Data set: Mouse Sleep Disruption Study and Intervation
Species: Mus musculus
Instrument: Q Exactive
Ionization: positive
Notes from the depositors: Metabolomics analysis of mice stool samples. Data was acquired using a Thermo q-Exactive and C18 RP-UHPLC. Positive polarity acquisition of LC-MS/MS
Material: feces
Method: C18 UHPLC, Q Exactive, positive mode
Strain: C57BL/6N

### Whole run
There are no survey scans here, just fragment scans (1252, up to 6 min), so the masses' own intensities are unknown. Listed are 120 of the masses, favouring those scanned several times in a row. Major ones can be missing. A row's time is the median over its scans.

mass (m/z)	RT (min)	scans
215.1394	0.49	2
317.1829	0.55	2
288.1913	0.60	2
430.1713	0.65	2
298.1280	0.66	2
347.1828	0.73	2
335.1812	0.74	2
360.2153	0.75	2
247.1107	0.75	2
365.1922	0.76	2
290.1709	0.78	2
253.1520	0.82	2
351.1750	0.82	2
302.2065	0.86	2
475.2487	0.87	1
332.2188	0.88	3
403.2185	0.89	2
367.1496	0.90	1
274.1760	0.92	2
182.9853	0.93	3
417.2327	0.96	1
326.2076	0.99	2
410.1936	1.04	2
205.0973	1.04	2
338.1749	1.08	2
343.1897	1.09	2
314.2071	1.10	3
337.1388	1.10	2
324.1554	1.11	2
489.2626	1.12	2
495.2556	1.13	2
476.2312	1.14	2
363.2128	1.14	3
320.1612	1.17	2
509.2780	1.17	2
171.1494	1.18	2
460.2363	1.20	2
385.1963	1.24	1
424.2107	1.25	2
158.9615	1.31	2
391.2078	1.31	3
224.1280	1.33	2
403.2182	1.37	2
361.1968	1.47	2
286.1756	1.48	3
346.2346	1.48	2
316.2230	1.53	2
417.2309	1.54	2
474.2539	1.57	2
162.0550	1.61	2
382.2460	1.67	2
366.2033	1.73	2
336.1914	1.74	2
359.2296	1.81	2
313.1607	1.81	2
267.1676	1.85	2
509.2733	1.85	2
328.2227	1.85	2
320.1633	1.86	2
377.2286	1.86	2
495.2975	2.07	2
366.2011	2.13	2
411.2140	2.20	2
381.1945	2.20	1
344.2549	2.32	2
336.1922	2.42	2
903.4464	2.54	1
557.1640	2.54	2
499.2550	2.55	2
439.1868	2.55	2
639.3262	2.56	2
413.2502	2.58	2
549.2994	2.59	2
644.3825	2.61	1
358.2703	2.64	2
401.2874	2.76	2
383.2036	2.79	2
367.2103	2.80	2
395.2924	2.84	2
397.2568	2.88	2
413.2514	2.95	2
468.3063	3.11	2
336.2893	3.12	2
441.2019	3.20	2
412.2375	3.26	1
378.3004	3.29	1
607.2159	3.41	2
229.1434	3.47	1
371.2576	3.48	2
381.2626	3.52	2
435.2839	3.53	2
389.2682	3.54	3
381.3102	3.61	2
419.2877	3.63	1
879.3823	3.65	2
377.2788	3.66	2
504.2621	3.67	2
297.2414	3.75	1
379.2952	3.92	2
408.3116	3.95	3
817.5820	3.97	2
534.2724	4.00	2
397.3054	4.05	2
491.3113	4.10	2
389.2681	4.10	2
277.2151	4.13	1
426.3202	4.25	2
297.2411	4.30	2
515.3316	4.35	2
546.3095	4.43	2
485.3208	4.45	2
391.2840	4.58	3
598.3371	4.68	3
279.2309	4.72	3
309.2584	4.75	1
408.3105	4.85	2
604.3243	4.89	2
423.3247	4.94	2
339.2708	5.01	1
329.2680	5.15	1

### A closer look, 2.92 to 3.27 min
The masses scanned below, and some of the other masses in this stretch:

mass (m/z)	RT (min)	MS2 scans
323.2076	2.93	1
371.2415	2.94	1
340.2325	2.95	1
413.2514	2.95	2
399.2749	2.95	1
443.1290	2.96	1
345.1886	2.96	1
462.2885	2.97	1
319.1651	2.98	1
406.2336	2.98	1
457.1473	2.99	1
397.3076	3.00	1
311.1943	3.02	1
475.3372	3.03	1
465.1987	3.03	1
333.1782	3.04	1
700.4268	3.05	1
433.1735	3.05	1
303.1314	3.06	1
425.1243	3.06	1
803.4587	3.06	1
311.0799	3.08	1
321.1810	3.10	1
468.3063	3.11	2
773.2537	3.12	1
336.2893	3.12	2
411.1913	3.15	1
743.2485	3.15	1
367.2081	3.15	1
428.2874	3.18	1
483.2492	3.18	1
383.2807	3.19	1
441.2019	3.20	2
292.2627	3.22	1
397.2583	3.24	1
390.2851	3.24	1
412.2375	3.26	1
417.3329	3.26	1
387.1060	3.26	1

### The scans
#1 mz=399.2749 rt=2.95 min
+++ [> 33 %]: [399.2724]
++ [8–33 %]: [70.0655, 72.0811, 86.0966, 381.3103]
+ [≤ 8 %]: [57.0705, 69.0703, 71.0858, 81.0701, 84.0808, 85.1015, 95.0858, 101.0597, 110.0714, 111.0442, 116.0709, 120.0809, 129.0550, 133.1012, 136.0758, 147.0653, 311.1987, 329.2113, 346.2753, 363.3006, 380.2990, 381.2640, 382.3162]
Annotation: Precursor loses H2O to 381.2640, HCl to 363.3006. Low-mass fragments fit 133.1012 C10H13+, 116.0709 C5H10NO2+, 95.0858 C7H11+, 86.0966 C5H12N+, 85.1015 C6H13+, 84.0808 C5H10N+, 81.0701 C6H9+, 72.0811 C4H10N+, 71.0858 C5H11+, 70.0655 C4H8N+, 69.0703 C5H9+, 57.0705 C4H9+. Often a marker: 86.0966 (leucine or isoleucine immonium), 84.0808 (lysine or pipecolate immonium), 70.0655 (proline immonium); isomers are possible.

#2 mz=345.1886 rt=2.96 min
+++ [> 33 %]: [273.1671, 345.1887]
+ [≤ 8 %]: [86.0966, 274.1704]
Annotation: Likely formula C15H30O7 ([M+Na]+, ion C15H30NaO7+). This scan alone may not settle the call. Confidence 0.81.
Chance of each structure for C15H30O7 [M+Na]+: CCCCOCCOCCOCCOCCOCCC(=O)O (0.39) | CC(O)COC(C)COC(C)COC(C)COCCC(=O)O (0.07) | something else (0.54)
Assigned peaks: 273.1671 = C12H26NaO5+ (loss of C3H4O2) | 345.1887 = C15H30NaO7+ precursor

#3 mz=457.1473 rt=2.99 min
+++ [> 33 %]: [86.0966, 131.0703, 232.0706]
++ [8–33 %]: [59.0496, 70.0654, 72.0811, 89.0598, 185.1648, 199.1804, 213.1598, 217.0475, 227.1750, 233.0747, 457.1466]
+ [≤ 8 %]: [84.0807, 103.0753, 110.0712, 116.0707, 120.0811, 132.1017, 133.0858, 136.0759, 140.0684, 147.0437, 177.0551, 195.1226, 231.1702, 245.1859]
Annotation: Low-mass fragments fit 116.0707 C5H10NO2+, 89.0598 C4H9O2+, 86.0966 C5H12N+, 84.0807 C5H10N+, 72.0811 C4H10N+, 70.0654 C4H8N+, 59.0496 C3H7O+. Often a marker: 86.0966 (leucine or isoleucine immonium); isomers are possible.

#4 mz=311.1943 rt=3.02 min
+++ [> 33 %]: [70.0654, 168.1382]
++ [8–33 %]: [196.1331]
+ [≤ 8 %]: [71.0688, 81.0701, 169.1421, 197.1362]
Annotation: Ion formula probably C16H27N2O4+. This scan alone may not settle the call. Confidence 0.66.
Chance of each structure for C16H26N2O4 [M+H]+: CCCCCC(=O)N1CCCC1C(=O)N1CCCC1C(=O)O (in silico) (0.10) | something else (0.90)
Assigned peaks: 70.0654 = C4H8N+ | 81.0701 = C6H9+ | 168.1382 = C10H18NO+ | 196.1331 = C11H18NO2+

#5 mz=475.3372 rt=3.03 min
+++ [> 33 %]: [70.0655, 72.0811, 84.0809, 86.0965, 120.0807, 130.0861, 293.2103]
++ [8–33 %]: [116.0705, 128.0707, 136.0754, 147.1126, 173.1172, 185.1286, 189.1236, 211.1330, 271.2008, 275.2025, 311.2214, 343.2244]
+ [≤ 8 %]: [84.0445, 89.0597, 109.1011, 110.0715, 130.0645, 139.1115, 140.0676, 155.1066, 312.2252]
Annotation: Ion formula probably C24H47N2O7+. Confidence 0.69.
Assigned peaks: 70.0655 = C4H8N+ | 72.0811 = C4H10N+ | 84.0445 = C4H6NO+ | 84.0809 = C5H10N+ | 86.0965 = C5H12N+ | 109.1011 = C8H13+ | 116.0705 = C5H10NO2+ | 128.0707 = C6H10NO2+ | 130.0645 = C9H8N+ | 130.0861 = C6H12NO2+ | 136.0754 = C8H10NO+ | 139.1115 = C9H15O+ | 147.1126 = C6H15N2O2+ | 155.1066 = C9H15O2+ | 173.1172 = C9H17O3+ | 185.1286 = C9H17N2O2+ | 189.1236 = C8H17N2O3+ | 211.1330 = C12H19O3+ | 271.2008 = C14H27N2O3+ | 311.2214 = C18H31O4+

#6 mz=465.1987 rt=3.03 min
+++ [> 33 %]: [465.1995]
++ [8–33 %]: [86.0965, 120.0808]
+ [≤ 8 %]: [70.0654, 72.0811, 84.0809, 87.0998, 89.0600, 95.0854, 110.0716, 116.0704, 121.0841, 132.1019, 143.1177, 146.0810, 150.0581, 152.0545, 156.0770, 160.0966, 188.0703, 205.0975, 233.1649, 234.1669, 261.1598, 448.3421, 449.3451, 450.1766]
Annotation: Likely formula C24H30N2O6 ([M+Na]+, ion C24H30N2NaO6+). Another ion of the same compound would help confirm this. Confidence 0.86.
Assigned peaks: 70.0654 = C4H8N+ | 72.0811 = C4H10N+ | 84.0809 = C5H10N+ | 86.0965 = C5H12N+ | 95.0854 = C7H11+ | 116.0704 = C5H10NO2+ | 132.1019 = C6H14NO2+ | 143.1177 = C7H15N2O+ | 146.0810 = C6H12NO3+ | 152.0545 = C4H10NO5+ | 160.0966 = C7H14NO3+ | 188.0703 = C11H10NO2+ | 233.1649 = C14H21N2O+ | 465.1995 = C24H30N2NaO6+ precursor

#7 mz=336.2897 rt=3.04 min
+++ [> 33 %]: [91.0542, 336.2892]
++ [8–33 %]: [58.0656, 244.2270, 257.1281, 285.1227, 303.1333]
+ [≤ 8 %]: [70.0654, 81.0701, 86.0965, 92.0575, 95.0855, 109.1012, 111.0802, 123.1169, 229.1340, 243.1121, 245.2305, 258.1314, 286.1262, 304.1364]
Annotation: Likely formula C21H38NO2 ([M]+, ion C21H38NO2+). Confidence 0.86.
Chance of each structure for C21H38NO2 [M]+: C[N+](C)(CCCCCCCCCCC(O)CO)Cc1ccccc1 (in silico) (0.17) | something else (0.83)
Assigned peaks: 58.0656 = C3H8N+ | 86.0965 = C5H12N+ | 91.0542 = C7H7+ | 244.2270 = C14H30NO2+ (loss of C7H8) | 336.2892 = C21H38NO2+ precursor

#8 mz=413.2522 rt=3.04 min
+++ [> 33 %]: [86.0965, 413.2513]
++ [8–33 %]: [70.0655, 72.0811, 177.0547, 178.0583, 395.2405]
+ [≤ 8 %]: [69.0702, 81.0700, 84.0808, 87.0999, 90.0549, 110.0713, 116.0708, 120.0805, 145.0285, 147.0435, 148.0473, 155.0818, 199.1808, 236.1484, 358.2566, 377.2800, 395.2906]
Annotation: Precursor loses H2O to 395.2405. Low-mass fragments fit 116.0708 C5H10NO2+, 90.0549 C3H8NO2+, 86.0965 C5H12N+, 72.0811 C4H10N+, 70.0655 C4H8N+, 69.0702 C5H9+. Often a marker: 86.0965 (leucine or isoleucine immonium), 70.0655 (proline immonium); isomers are possible.

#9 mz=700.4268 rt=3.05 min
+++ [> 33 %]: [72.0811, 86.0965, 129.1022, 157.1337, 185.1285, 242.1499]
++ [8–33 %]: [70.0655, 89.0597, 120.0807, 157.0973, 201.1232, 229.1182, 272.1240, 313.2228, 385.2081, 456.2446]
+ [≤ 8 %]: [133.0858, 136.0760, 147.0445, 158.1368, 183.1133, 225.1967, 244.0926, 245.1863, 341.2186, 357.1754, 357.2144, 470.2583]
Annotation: Likely formula C32H57N7O10 ([M+H]+, ion C32H58N7O10+). Confidence 0.71.
Assigned peaks: 70.0655 = C4H8N+ | 72.0811 = C4H10N+ | 86.0965 = C5H12N+ | 89.0597 = C4H9O2+ | 129.1022 = C6H13N2O+ | 133.0858 = C6H13O3+ | 136.0760 = C8H10NO+ | 147.0445 = C9H7O2+ | 157.0973 = C7H13N2O2+ | 157.1337 = C8H17N2O+ | 183.1133 = C9H15N2O2+ | 185.1285 = C9H17N2O2+ | 201.1232 = C9H17N2O3+ | 225.1967 = C13H25N2O+ | 242.1499 = C11H20N3O3+ | 245.1863 = C12H25N2O3+ | 313.2228 = C15H29N4O3+

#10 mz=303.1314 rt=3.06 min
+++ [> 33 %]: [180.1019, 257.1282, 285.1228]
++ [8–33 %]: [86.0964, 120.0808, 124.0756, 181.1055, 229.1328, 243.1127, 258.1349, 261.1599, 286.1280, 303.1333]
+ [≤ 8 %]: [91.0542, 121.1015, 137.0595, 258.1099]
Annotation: Likely formula C16H18N2O4 ([M+H]+, ion C16H19N2O4+). Confidence 0.89.
Chance of each structure for C16H18N2O4 [M+H]+: C=CC1=C(C)C(=CC2=C(C)C(CCC(=O)O)C(=O)N2)NC1=O (0.17) | something else (0.83)
Assigned peaks: 86.0964 = C5H12N+ | 91.0542 = C7H7+ | 124.0756 = C7H10NO+ | 137.0595 = C8H9O2+ | 180.1019 = C10H14NO2+ | 229.1328 = C14H17N2O+ (loss of C2H2O3) | 243.1127 = C14H15N2O2+ (loss of C2H4O2) | 257.1282 = C15H17N2O2+ (loss of CH2O2) | 285.1228 = C16H17N2O3+ (loss of H2O) | 303.1333 = C16H19N2O4+ precursor

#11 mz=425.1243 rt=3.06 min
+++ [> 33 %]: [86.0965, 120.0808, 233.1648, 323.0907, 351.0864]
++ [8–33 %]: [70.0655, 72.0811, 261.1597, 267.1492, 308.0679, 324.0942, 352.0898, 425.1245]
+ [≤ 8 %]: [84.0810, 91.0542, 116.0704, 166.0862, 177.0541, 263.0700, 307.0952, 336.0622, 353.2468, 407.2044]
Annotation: Low-mass fragments fit 116.0704 C5H10NO2+, 91.0542 C7H7+, 86.0965 C5H12N+, 72.0811 C4H10N+, 70.0655 C4H8N+. Often a marker: 86.0965 (leucine or isoleucine immonium); isomers are possible.

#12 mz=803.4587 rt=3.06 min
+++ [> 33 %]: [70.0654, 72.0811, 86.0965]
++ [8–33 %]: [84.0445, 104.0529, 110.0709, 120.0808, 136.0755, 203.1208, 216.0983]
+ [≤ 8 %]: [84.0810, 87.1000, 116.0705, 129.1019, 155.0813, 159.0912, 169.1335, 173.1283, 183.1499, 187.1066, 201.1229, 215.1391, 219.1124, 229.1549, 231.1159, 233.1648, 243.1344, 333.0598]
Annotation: Low-mass fragments fit 86.0965 C5H12N+, 84.0810 C5H10N+, 84.0445 C4H6NO+, 72.0811 C4H10N+, 70.0654 C4H8N+. Often a marker: 86.0965 (leucine or isoleucine immonium), 70.0654 (proline immonium); isomers are possible.

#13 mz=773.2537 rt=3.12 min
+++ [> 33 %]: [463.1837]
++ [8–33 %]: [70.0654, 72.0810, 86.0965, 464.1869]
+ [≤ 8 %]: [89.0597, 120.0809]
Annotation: Low-mass fragments fit 86.0965 C5H12N+, 72.0810 C4H10N+, 70.0654 C4H8N+. Often a marker: 86.0965 (leucine or isoleucine immonium); isomers are possible.

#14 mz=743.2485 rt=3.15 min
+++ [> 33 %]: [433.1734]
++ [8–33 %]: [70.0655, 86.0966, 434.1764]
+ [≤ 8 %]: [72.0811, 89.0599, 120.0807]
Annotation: Low-mass fragments fit 86.0966 C5H12N+, 72.0811 C4H10N+, 70.0655 C4H8N+.

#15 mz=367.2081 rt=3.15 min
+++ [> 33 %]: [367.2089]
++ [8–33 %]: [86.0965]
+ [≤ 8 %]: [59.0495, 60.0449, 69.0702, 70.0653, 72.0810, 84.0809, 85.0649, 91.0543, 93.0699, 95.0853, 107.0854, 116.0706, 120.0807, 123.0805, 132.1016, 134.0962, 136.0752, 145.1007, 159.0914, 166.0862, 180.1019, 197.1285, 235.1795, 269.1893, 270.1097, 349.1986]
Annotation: Candidate ion formulas, none certain: C15H31N2O8+ 0.42; C16H27N6O4+ 0.10. Precursor loses H2O to 349.1986. Low-mass fragments fit 159.0914 C10H11N2+, 134.0962 C9H12N+, 116.0706 C5H10NO2+, 107.0854 C8H11+, 95.0853 C7H11+, 93.0699 C7H9+, 86.0965 C5H12N+, 84.0809 C5H10N+, 72.0810 C4H10N+, 70.0653 C4H8N+, 69.0702 C5H9+, 60.0449 C2H6NO+, 59.0495 C3H7O+. Often a marker: 159.0914 (tryptophan immonium), 86.0965 (leucine or isoleucine immonium), 70.0653 (proline immonium); isomers are possible.

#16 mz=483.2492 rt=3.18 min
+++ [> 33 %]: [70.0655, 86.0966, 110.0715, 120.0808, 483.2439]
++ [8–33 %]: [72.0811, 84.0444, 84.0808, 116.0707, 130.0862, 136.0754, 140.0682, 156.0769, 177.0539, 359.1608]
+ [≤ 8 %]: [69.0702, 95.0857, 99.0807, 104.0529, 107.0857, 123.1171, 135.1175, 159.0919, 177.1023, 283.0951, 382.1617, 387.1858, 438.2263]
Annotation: Candidate ion formulas, none certain: C27H35N2O6+ 0.26. Low-mass fragments fit 123.1171 C9H15+, 116.0707 C5H10NO2+, 107.0857 C8H11+, 95.0857 C7H11+, 86.0966 C5H12N+, 84.0808 C5H10N+, 84.0444 C4H6NO+, 72.0811 C4H10N+, 70.0655 C4H8N+, 69.0702 C5H9+. Often a marker: 86.0966 (leucine or isoleucine immonium), 84.0808 (lysine or pipecolate immonium), 70.0655 (proline immonium); isomers are possible.

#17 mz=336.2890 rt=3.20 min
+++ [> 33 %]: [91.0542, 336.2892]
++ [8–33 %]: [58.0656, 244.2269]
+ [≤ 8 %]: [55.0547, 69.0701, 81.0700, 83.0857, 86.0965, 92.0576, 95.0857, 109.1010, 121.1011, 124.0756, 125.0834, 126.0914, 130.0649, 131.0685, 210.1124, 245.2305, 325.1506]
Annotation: Likely formula C21H38NO2 ([M]+, ion C21H38NO2+). Confidence 0.80.
Chance of each structure for C21H38NO2 [M]+: C[N+](C)(CCCCCCCCCCC(O)CO)Cc1ccccc1 (in silico) (0.17) | something else (0.83)
Assigned peaks: 58.0656 = C3H8N+ | 81.0700 = C6H9+ | 83.0857 = C6H11+ | 86.0965 = C5H12N+ | 91.0542 = C7H7+ | 95.0857 = C7H11+ | 124.0756 = C7H10NO+ | 126.0914 = C7H12NO+ | 244.2269 = C14H30NO2+ (loss of C7H8) | 336.2892 = C21H38NO2+ precursor

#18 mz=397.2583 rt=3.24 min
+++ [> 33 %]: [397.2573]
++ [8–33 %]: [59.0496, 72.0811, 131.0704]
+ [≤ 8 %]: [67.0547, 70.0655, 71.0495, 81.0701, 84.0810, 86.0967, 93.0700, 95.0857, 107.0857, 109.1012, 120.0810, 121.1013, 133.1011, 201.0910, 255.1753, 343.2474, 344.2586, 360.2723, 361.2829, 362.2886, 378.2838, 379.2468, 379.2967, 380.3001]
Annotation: Precursor loses H2O to 379.2468, HCl to 361.2829. Low-mass fragments fit 133.1011 C10H13+, 121.1013 C9H13+, 109.1012 C8H13+, 107.0857 C8H11+, 95.0857 C7H11+, 93.0700 C7H9+, 86.0967 C5H12N+, 84.0810 C5H10N+, 81.0701 C6H9+, 72.0811 C4H10N+, 70.0655 C4H8N+, 67.0547 C5H7+, 59.0496 C3H7O+. Often a marker: 86.0967 (leucine or isoleucine immonium), 84.0810 (lysine or pipecolate immonium), 70.0655 (proline immonium); isomers are possible.

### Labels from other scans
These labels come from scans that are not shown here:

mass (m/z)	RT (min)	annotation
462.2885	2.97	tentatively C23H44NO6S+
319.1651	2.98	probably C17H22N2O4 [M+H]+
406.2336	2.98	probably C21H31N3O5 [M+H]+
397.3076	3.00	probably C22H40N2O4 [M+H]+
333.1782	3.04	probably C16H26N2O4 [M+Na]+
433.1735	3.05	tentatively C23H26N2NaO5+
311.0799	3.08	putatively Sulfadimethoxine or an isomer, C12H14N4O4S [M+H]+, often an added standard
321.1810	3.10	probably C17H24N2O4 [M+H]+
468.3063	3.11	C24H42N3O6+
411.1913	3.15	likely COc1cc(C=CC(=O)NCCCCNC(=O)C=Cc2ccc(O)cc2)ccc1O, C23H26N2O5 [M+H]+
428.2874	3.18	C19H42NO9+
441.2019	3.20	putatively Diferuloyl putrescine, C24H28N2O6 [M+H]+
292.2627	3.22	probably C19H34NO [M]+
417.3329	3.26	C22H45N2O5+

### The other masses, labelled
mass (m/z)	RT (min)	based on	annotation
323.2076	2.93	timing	probably [M+H]+ of the molecule that gives 345.1886 (C15H30O7)
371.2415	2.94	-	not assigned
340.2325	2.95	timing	probably [M+NH4]+ of the molecule that gives 345.1886 (C15H30O7)
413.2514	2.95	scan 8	not assigned
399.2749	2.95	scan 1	not assigned
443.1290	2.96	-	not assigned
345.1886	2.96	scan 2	probably C15H30O7 [M+Na]+
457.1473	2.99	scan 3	not assigned
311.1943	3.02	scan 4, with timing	probably [M+H]+ of the molecule that gives 333.1782 (C16H26N2O4)
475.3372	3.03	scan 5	tentatively C24H47N2O7+
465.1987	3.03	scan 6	probably C24H30N2O6 [M+Na]+
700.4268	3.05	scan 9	probably C32H57N7O10 [M+H]+
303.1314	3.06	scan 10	probably C16H18N2O4 [M+H]+
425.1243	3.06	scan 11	not assigned
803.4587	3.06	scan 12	not assigned
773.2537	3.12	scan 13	not assigned
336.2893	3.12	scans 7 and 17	probably C21H38NO2 [M]+
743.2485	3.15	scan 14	not assigned
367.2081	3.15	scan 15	not assigned
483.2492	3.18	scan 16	not assigned
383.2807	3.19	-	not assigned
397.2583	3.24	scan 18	not assigned
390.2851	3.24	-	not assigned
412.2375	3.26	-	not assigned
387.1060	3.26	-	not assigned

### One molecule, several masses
- At 2.96 min, 3 masses probably come from one molecule, C15H30O7: 345.1886 [M+Na]+, 323.2076 [M+H]+ and 340.2325 [M+NH4]+.
- At 3.04 min, 2 masses probably come from one molecule, C16H26N2O4: 333.1782 [M+Na]+ and 311.1943 [M+H]+.